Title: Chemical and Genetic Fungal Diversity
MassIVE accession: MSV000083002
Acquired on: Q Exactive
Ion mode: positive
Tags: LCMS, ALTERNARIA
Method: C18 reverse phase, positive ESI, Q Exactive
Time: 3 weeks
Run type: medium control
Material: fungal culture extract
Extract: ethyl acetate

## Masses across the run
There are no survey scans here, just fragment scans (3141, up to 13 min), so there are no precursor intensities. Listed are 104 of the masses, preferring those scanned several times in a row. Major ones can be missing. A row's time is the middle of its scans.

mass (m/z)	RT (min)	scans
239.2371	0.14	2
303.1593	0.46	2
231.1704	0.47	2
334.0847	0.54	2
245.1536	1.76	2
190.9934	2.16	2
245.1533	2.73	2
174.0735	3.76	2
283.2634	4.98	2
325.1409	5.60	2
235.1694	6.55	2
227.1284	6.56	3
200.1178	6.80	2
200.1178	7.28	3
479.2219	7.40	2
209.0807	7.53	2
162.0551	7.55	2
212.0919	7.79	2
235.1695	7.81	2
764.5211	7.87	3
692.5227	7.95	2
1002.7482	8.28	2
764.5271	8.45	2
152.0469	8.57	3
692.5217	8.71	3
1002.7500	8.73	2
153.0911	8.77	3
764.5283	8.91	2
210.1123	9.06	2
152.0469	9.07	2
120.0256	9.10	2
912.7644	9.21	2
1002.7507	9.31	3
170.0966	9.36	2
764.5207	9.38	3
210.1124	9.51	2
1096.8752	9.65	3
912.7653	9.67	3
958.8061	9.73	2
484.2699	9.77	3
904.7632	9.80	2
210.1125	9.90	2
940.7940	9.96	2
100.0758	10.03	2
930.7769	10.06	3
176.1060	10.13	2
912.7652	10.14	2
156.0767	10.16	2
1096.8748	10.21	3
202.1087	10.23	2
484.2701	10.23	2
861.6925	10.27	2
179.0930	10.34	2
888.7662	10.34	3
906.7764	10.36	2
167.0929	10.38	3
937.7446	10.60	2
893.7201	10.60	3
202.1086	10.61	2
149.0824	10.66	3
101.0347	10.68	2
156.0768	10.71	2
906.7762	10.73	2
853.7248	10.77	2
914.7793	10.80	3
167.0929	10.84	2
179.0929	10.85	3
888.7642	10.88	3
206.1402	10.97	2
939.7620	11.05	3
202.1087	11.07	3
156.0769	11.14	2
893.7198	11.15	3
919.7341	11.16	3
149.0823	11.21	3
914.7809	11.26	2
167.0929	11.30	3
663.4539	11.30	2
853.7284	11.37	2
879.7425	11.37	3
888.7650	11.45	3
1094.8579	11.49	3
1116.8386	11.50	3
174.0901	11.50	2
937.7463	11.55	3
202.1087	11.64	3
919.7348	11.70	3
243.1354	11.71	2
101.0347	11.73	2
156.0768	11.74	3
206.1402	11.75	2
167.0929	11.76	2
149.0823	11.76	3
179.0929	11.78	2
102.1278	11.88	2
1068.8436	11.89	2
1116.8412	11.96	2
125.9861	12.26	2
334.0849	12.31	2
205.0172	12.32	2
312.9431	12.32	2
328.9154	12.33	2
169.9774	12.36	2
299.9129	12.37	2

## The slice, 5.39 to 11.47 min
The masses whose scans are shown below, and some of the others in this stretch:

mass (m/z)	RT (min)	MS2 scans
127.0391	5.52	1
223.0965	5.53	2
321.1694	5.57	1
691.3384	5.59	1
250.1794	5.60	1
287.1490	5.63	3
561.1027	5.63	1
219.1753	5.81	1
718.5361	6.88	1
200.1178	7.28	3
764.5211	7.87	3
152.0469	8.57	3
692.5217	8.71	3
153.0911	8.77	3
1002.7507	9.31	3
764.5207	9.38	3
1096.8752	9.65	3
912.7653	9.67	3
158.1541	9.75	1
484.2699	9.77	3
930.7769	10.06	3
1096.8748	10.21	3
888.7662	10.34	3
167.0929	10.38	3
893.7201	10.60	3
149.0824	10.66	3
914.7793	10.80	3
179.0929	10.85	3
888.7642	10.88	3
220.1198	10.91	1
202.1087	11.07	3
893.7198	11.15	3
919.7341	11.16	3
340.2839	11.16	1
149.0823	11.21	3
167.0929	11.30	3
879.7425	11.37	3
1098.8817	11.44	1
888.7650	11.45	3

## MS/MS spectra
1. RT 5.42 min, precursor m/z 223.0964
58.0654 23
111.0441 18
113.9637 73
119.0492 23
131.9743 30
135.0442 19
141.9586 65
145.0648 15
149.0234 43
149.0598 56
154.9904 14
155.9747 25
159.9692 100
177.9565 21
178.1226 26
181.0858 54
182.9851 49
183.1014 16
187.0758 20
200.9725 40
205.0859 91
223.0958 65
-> C12H15O4+; most likely C12H14O4 as [M+H]+. No structure assigned.

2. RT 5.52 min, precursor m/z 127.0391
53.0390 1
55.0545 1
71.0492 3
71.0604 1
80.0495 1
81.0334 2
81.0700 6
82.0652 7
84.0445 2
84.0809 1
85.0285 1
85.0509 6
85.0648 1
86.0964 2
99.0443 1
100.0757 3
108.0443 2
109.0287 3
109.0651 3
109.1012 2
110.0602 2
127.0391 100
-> Neutral losses: H2O to 109.0287, CO to 99.0443, CH2O2 to 81.0334, C2H2O3 to 53.0390. By mass alone: 109.0287 C6H5O2+, 99.0443 C5H7O2+, 85.0285 C4H5O2+, 81.0334 C5H5O+, 71.0492 C4H7O+, 55.0545 C4H7+, 53.0390 C4H5+.

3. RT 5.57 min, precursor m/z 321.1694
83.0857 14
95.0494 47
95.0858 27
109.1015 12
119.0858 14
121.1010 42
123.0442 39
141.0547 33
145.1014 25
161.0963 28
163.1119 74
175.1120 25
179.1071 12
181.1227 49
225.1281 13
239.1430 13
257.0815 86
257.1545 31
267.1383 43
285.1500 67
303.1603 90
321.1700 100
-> C18H25O5+; most likely C18H24O5 as [M+H]+. No structure assigned.
Fragment ions:
m/z 321.1700 precursor
m/z 267.1383 C18H19O2+ (3 H2O lost)
m/z 257.1545 C17H21O2+ (CH2O2 + H2O lost)
m/z 239.1430 C17H19O+
m/z 225.1281 C16H17O+
m/z 181.1227 C11H17O2+
m/z 179.1071 C11H15O2+
m/z 175.1120 C12H15O+
m/z 163.1119 C11H15O+
m/z 161.0963 C11H13O+
m/z 145.1014 C11H13+
m/z 141.0547 C7H9O3+
m/z 123.0442 C7H7O2+
m/z 121.1010 C9H13+
m/z 119.0858 C9H11+
m/z 109.1015 C8H13+
m/z 95.0858 C7H11+
m/z 95.0494 C6H7O+
m/z 83.0857 C6H11+

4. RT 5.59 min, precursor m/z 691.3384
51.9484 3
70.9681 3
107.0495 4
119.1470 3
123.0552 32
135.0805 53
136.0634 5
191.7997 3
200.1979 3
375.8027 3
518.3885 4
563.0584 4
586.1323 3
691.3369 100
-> By mass alone: 135.0805 C9H11O+, 123.0552 C6H7N2O+, 107.0495 C7H7O+.

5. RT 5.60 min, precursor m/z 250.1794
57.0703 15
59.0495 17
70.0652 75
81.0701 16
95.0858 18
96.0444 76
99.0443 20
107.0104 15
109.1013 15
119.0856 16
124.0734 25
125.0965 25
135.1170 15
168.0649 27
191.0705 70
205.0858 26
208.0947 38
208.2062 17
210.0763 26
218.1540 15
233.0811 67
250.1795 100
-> C15H24NO2+; most likely C15H23NO2 as [M+H]+. No structure assigned.
Ranked candidates for C15H23NO2 [M+H]+:
0.45 1-(2,3-dihydro-1H-pyrrol-1-yl)-2-methyldec-8-ene-1,3-dione, CC=CCCCCC(=O)C(C)C(=O)N1C=CCC1
0.05 CC=CCCCCC1=C(C)C(=O)N2CCCC2O1
0.50 something else
Fragment ions:
m/z 250.1795 precursor
m/z 218.1540 C14H20NO+ (CH4O lost)
m/z 135.1170 C10H15+
m/z 125.0965 C8H13O+
m/z 119.0856 C9H11+
m/z 109.1013 C8H13+
m/z 99.0443 C5H7O2+
m/z 96.0444 C5H6NO+
m/z 95.0858 C7H11+
m/z 81.0701 C6H9+
m/z 70.0652 C4H8N+
m/z 59.0495 C3H7O+
m/z 57.0703 C4H9+

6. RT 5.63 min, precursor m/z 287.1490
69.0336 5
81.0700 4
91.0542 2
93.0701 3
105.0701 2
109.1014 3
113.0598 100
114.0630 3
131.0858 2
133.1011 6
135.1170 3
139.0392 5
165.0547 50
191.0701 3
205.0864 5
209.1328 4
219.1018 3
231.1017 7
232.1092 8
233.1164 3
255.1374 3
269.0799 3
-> [M+H]+ of C14H22O6; best candidate, uncertain: C=C(C)C(=O)OCCOCCOCCOC(=O)C(=C)C. Class: Carboxylic acids and derivatives.
Ranked candidates for C14H22O6 [M+H]+:
0.67 C=C(C)C(=O)OCCOCCOCCOC(=O)C(=C)C
0.33 something else
Fragment ions:
m/z 205.0864 C12H13O3+
m/z 139.0392 C7H7O3+
m/z 133.1011 C10H13+
m/z 113.0598 C6H9O2+
m/z 69.0336 C4H5O+

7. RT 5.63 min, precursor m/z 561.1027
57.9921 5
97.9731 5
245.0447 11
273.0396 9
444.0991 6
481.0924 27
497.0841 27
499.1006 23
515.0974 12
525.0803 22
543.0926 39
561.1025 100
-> C29H21O12+; most likely C29H20O12 as [M+H]+. No structure assigned.
Fragment ions:
m/z 561.1025 precursor
m/z 543.0926 C29H19O11+ (H2O lost)
m/z 515.0974 C28H19O10+ (CH2O2 lost)
m/z 481.0924 C28H17O8+ (CH4O4 lost)
m/z 273.0396 C14H9O6+
m/z 245.0447 C13H9O5+

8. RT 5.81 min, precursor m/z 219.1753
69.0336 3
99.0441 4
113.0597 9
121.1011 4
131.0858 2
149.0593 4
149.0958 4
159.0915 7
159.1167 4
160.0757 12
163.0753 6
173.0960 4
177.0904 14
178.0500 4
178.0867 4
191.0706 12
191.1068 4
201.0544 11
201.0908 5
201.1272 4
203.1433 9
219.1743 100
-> Ion formula probably C15H23O+.

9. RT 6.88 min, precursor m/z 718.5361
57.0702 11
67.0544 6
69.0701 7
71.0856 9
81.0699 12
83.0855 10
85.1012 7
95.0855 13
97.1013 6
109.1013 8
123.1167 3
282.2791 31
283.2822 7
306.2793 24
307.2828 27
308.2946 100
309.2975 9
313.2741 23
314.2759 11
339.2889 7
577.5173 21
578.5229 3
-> Likely the lipid PE 34:1 (C39H76NO8P, [M+H]+).
Fragment ions:
m/z 339.2889 C21H39O3+
m/z 313.2741 C19H37O3+
m/z 308.2946 C20H38NO+
m/z 306.2793 C20H36NO+
m/z 282.2791 C18H36NO+
m/z 109.1013 C8H13+
m/z 97.1013 C7H13+
m/z 95.0855 C7H11+
m/z 85.1012 C6H13+
m/z 83.0855 C6H11+
m/z 81.0699 C6H9+
m/z 71.0856 C5H11+
m/z 69.0701 C5H9+
m/z 67.0544 C5H7+
m/z 57.0702 C4H9+

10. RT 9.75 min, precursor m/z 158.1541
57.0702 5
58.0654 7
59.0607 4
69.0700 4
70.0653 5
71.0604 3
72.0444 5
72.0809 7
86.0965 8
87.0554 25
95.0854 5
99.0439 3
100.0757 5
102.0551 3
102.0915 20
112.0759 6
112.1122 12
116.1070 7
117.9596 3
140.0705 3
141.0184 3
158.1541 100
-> C9H20NO+; most likely C9H19NO as [M+H]+. No structure assigned.
Fragment ions:
m/z 158.1541 precursor
m/z 116.1070 C6H14NO+ (C3H6 lost)
m/z 112.1122 C7H14N+ (C2H6O lost)
m/z 102.0915 C5H12NO+ (C4H8 lost)
m/z 100.0757 C5H10NO+ (C4H10 lost)
m/z 95.0854 C7H11+
m/z 86.0965 C5H12N+ (C4H8O lost)
m/z 72.0809 C4H10N+ (C5H10O lost)
m/z 72.0444 C3H6NO+ (C6H14 lost)
m/z 70.0653 C4H8N+ (C5H12O lost)
m/z 69.0700 C5H9+ (C4H11NO lost)
m/z 58.0654 C3H8N+
m/z 57.0702 C4H9+

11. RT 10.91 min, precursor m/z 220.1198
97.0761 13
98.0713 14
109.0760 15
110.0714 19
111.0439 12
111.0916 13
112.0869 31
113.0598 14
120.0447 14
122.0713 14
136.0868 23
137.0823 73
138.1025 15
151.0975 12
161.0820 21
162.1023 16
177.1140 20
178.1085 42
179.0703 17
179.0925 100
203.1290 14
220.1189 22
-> Ion formula probably C10H14N5O+.
Fragment ions:
m/z 220.1189 precursor
m/z 179.0925 C8H11N4O+ (C2H3N lost)
m/z 178.1085 C8H12N5+ (C2H2O lost)
m/z 162.1023 C9H12N3+ (CH2N2O lost)
m/z 161.0820 C8H9N4+ (C2H5NO lost)
m/z 151.0975 C7H11N4+ (C3H3NO lost)
m/z 138.1025 C7H12N3+ (C3H2N2O lost)
m/z 137.0823 C6H9N4+ (C4H5NO lost)
m/z 136.0868 C7H10N3+ (C3H4N2O lost)
m/z 122.0713 C6H8N3+ (C4H6N2O lost)
m/z 120.0447 C7H6NO+
m/z 112.0869 C5H10N3+
m/z 111.0916 C6H11N2+
m/z 110.0714 C5H8N3+
m/z 109.0760 C6H9N2+
m/z 98.0713 C4H8N3+
m/z 97.0761 C5H9N2+

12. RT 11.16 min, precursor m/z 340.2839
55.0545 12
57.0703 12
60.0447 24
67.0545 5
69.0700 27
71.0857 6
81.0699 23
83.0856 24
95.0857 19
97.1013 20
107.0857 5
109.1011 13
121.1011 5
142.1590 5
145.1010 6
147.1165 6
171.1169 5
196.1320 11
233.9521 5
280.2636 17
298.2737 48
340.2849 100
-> C20H38NO3+; most likely C20H37NO3 as [M+H]+. No structure assigned. Class: Fatty Acyls.
Fragment ions:
m/z 340.2849 precursor
m/z 298.2737 C18H36NO2+ (C2H2O lost)
m/z 280.2636 C18H34NO+ (C2H4O2 lost)
m/z 171.1169 C13H15+
m/z 147.1165 C11H15+
m/z 145.1010 C11H13+
m/z 142.1590 C9H20N+
m/z 121.1011 C9H13+
m/z 109.1011 C8H13+
m/z 107.0857 C8H11+
m/z 97.1013 C7H13+
m/z 95.0857 C7H11+
m/z 83.0856 C6H11+
m/z 81.0699 C6H9+
m/z 71.0857 C5H11+
m/z 69.0700 C5H9+
m/z 67.0545 C5H7+
m/z 60.0447 C2H6NO+
m/z 57.0703 C4H9+
m/z 55.0545 C4H7+

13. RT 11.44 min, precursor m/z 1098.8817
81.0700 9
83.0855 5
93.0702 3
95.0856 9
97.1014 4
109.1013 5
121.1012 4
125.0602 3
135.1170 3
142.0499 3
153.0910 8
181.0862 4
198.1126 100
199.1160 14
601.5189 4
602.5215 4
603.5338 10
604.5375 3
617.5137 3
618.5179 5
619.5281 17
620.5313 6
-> By mass alone: 109.1013 C8H13+, 95.0856 C7H11+, 83.0855 C6H11+, 81.0700 C6H9+.

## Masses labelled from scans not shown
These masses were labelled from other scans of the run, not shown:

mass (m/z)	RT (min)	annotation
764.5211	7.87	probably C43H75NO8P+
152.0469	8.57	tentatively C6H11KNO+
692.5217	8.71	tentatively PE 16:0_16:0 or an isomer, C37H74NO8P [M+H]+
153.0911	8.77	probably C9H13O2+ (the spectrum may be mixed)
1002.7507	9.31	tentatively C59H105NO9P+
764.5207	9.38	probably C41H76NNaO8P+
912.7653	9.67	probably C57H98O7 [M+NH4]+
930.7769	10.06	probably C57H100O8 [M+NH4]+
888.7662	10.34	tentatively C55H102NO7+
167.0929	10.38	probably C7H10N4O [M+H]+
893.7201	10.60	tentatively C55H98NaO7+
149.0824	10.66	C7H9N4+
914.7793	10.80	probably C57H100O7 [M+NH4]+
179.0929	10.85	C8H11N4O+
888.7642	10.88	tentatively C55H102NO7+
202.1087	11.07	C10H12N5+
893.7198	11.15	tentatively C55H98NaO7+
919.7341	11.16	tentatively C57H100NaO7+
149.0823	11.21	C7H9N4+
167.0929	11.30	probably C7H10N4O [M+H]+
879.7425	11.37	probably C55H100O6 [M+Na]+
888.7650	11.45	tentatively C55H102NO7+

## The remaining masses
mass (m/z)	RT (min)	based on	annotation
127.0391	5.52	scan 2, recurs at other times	no label (perhaps background, or a peak's tail)
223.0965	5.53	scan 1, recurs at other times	probably C12H14O4 [M+H]+ (perhaps background, or a peak's tail)
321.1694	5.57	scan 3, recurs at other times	probably C18H24O5 [M+H]+ (perhaps background, or a peak's tail)
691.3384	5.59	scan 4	no label
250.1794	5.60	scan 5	probably C15H23NO2 [M+H]+
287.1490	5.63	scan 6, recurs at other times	tentatively C=C(C)C(=O)OCCOCCOCCOC(=O)C(=C)C, C14H22O6 [M+H]+, usually a lab contaminant (perhaps background, or a peak's tail)
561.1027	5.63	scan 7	probably C29H20O12 [M+H]+
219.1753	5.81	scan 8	tentatively C15H23O+
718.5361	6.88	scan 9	likely PE 34:1, C39H76NO8P [M+H]+
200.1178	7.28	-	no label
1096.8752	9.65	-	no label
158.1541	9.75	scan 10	probably C9H19NO [M+H]+
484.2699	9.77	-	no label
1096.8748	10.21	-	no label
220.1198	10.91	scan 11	tentatively C10H14N5O+
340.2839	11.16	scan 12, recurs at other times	probably C20H37NO3 [M+H]+ (perhaps background, or a peak's tail)
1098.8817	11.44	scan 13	no label